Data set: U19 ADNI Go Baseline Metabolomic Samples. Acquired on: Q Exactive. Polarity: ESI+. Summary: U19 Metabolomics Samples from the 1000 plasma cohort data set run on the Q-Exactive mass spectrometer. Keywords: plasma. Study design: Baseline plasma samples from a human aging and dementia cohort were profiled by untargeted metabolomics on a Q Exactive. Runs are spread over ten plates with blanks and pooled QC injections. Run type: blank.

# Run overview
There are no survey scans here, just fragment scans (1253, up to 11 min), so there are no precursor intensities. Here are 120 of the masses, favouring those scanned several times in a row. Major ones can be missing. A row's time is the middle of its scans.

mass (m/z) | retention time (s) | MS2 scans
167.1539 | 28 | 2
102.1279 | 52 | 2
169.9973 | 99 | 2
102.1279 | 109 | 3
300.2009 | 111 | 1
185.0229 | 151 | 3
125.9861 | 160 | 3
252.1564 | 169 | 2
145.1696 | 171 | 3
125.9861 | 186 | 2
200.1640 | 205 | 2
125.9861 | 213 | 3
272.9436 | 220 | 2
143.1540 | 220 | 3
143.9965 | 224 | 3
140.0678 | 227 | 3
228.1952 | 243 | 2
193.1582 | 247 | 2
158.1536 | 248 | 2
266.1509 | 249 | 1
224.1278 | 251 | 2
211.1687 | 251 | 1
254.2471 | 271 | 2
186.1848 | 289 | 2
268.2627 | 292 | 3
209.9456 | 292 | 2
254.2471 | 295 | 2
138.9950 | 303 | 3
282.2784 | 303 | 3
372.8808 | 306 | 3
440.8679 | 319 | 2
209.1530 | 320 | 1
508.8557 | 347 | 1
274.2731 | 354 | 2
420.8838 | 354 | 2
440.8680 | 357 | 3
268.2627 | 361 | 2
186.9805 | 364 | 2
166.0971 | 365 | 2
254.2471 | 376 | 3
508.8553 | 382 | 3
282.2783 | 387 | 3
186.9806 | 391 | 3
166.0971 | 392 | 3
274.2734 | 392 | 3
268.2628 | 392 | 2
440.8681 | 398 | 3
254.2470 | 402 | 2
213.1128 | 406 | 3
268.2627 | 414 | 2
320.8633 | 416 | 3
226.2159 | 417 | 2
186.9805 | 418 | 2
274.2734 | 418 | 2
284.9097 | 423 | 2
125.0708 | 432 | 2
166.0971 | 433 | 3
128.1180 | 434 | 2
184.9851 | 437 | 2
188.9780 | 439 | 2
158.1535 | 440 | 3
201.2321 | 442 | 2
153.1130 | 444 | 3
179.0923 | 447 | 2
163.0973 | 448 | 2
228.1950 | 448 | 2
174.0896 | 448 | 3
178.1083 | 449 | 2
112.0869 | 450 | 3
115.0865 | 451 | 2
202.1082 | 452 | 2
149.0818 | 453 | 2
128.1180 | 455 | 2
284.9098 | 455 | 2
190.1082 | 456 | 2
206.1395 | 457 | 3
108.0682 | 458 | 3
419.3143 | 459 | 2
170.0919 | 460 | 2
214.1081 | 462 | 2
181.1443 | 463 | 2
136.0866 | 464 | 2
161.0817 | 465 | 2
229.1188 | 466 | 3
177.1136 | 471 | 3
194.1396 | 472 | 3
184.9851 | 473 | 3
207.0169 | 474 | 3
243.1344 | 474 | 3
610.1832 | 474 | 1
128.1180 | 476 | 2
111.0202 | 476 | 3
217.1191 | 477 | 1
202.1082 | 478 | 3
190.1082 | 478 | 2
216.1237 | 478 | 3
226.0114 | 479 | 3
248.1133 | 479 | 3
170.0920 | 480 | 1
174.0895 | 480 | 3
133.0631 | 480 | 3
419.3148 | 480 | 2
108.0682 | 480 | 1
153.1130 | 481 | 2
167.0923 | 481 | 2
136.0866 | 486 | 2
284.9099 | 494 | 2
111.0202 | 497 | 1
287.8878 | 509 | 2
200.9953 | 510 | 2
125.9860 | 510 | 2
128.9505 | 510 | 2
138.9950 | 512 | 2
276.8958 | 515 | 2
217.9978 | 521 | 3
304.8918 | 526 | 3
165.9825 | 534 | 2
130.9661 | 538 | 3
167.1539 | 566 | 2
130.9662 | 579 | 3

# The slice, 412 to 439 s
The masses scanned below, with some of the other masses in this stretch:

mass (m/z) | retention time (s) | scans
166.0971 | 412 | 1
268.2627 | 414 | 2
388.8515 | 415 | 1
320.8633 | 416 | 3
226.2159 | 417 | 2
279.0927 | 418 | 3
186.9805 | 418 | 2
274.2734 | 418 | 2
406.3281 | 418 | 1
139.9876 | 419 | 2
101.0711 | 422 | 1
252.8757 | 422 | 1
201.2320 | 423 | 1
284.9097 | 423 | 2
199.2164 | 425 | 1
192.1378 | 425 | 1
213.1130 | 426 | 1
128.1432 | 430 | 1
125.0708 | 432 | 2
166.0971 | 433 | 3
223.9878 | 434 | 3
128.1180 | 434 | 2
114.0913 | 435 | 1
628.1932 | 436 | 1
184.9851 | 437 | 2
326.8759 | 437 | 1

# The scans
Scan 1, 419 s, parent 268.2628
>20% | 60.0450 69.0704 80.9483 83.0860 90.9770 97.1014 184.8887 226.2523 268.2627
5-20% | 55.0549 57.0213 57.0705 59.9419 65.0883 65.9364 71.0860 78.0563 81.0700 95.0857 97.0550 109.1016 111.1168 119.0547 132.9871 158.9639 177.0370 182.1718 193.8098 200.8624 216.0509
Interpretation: Tentative composition C17H34NO+.
Peak assignments:
268.2627: C17H34NO+ (precursor)
226.2523: C15H32N+ (C2H2O lost)
111.1168: C8H15+
109.1016: C8H13+
97.1014: C7H13+
95.0857: C7H11+
83.0860: C6H11+
81.0700: C6H9+
71.0860: C5H11+
69.0704: C5H9+
60.0450: C2H6NO+
57.0705: C4H9+
55.0549: C4H7+
Possible structures for C17H33NO [M+H]+ (probability):
0.37 N-[(E)-pentadec-2-enyl]acetamide, CCCCCCCCCCCCC=CCNC(C)=O
0.63 none of these

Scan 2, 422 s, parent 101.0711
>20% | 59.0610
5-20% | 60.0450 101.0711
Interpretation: Ion C4H9N2O+, likely [M+H]+ of C4H8N2O; structure open. Class: Carboxylic acids and derivatives.
Peak assignments:
101.0711: C4H9N2O+ (precursor)
60.0450: C2H6NO+ (C2H3N lost)
59.0610: C2H7N2+ (C2H2O lost)
Possible structures for C4H8N2O [M+H]+ (probability):
0.20 N-(1-aminoethylidene)acetamide, CC(=O)N=C(C)N
0.05 N-(methyliminomethyl)acetamide, CN=CNC(C)=O
0.75 none of these

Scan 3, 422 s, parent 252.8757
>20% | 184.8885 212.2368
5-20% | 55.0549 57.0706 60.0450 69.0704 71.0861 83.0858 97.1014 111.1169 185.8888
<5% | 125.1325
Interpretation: Unknown.

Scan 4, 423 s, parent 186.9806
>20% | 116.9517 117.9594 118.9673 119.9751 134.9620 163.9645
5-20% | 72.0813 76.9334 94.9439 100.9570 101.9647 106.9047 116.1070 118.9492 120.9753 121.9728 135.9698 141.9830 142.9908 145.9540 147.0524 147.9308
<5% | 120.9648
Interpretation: Likely inorganic or metal-containing ion.

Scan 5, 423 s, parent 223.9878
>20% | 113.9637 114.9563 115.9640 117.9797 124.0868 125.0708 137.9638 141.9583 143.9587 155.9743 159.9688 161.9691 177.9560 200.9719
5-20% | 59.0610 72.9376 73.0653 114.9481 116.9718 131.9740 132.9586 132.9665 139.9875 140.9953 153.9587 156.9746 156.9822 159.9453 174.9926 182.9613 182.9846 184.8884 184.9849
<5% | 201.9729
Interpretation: Likely inorganic or metal-containing ion.

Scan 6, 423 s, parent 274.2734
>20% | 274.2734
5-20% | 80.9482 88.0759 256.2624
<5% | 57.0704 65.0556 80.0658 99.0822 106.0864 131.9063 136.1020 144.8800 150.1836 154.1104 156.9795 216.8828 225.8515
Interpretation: The ion is C16H36NO2+.

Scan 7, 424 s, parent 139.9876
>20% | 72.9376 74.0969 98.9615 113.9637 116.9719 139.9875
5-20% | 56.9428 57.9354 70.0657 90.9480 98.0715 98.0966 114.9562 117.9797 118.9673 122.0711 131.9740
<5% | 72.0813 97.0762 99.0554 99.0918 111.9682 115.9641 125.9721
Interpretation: Likely inorganic or metal-containing ion.

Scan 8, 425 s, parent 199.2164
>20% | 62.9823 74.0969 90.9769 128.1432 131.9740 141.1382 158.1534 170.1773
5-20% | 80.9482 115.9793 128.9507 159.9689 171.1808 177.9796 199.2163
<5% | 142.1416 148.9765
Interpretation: Tentative composition C12H27N2+. This scan alone may not settle the call.
Peak assignments:
199.2163: C12H27N2+ (precursor)
141.1382: C8H17N2+ (C4H10 lost)
128.1432: C8H18N+ (C4H9N lost)
74.0969: C4H12N+

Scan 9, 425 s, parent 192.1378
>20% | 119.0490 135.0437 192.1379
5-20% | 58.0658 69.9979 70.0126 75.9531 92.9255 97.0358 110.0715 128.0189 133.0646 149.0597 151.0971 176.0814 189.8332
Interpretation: [M+H]+ of C12H17NO, probably DEET, CCN(CC)C(=O)c1cccc(C)c1.
Peak assignments:
192.1379: C12H18NO+ (precursor)
133.0646: C9H9O+ (C3H9N lost)
119.0490: C8H7O+ from *C(=O)c1cccc(C)c1
58.0658: C3H8N+
Possible structures for C12H17NO [M+H]+ (probability):
0.84 DEET, CCN(CC)C(=O)c1cccc(C)c1
0.04 N,N-diethyl-4-methylbenzamide, CCN(CC)C(=O)c1ccc(C)cc1
0.12 none of these

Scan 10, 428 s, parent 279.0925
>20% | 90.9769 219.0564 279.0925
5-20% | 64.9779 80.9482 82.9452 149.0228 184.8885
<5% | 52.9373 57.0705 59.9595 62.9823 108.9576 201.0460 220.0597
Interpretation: Tentative composition C18H16OP+. This scan alone may not settle the call.

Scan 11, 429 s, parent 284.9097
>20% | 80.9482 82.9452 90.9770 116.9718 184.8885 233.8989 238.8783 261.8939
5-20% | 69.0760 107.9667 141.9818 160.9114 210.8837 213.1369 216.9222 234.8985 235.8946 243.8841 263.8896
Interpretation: Likely inorganic or metal-containing ion.

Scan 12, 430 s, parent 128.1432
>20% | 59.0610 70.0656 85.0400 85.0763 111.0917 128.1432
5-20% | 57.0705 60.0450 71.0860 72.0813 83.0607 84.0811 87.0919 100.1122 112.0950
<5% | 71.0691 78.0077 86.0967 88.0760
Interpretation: Ion C8H18N+, likely [M+H]+ of C8H17N; structure open. Much of the strong signal is not assigned to this ion.

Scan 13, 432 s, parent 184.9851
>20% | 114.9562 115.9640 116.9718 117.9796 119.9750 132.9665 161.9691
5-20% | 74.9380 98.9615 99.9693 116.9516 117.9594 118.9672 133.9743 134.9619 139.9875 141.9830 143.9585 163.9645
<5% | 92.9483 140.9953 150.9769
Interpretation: Likely inorganic or metal-containing ion.

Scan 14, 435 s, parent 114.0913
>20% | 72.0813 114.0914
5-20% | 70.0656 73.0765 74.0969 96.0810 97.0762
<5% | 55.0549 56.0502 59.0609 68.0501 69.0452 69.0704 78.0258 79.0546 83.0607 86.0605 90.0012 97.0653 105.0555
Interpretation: Ion C6H12NO+, likely [M+H]+ of C6H11NO; structure open.
Peak assignments:
114.0914: C6H12NO+ (precursor)
97.0653: C6H9O+ (NH3 lost)
96.0810: C6H10N+ (H2O lost)
86.0605: C4H8NO+ (C2H4 lost)
79.0546: C6H7+ (H2O + NH3 lost)
72.0813: C4H10N+ (C2H2O lost)
70.0656: C4H8N+ (C2H4O lost)
69.0704: C5H9+ (CH3NO lost)
68.0501: C4H6N+ (C2H6O lost)
56.0502: C3H6N+ (C3H6O lost)
55.0549: C4H7+ (C2H5NO lost)

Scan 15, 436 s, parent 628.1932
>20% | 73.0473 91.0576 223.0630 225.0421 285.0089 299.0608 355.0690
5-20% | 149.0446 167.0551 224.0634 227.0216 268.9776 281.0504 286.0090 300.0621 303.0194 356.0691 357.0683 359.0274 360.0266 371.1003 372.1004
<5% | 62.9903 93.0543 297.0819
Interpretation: Likely siloxane background ion.

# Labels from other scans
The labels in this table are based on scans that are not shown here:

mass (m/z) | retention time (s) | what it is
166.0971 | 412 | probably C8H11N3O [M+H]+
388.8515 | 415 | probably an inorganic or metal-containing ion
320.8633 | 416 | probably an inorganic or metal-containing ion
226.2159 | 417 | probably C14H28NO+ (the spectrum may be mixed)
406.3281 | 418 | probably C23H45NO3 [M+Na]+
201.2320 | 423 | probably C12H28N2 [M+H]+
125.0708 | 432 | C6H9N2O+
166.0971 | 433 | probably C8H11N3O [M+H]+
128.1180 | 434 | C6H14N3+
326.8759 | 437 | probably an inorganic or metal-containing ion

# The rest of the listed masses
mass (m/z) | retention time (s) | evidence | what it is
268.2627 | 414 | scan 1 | tentatively C17H34NO+
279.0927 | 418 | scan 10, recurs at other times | tentatively C18H16OP+ (perhaps background, or a peak's tail)
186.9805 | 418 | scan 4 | probably an inorganic or metal-containing ion
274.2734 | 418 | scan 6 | probably C16H36NO2+
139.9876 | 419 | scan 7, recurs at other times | probably an inorganic or metal-containing ion (perhaps background, or a peak's tail)
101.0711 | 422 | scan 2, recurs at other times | probably C4H8N2O [M+H]+ (perhaps background, or a peak's tail)
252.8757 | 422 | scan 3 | unlabelled
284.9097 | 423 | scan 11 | probably an inorganic or metal-containing ion
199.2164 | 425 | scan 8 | tentatively C12H27N2+
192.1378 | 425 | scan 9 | likely DEET, C12H17NO [M+H]+
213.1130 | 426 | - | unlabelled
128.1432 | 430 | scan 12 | probably C8H17N [M+H]+ (the spectrum may be mixed)
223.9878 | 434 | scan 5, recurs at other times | probably an inorganic or metal-containing ion (perhaps background, or a peak's tail)
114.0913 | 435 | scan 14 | probably C6H11NO [M+H]+
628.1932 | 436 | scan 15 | probably a siloxane background ion
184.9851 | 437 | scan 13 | probably an inorganic or metal-containing ion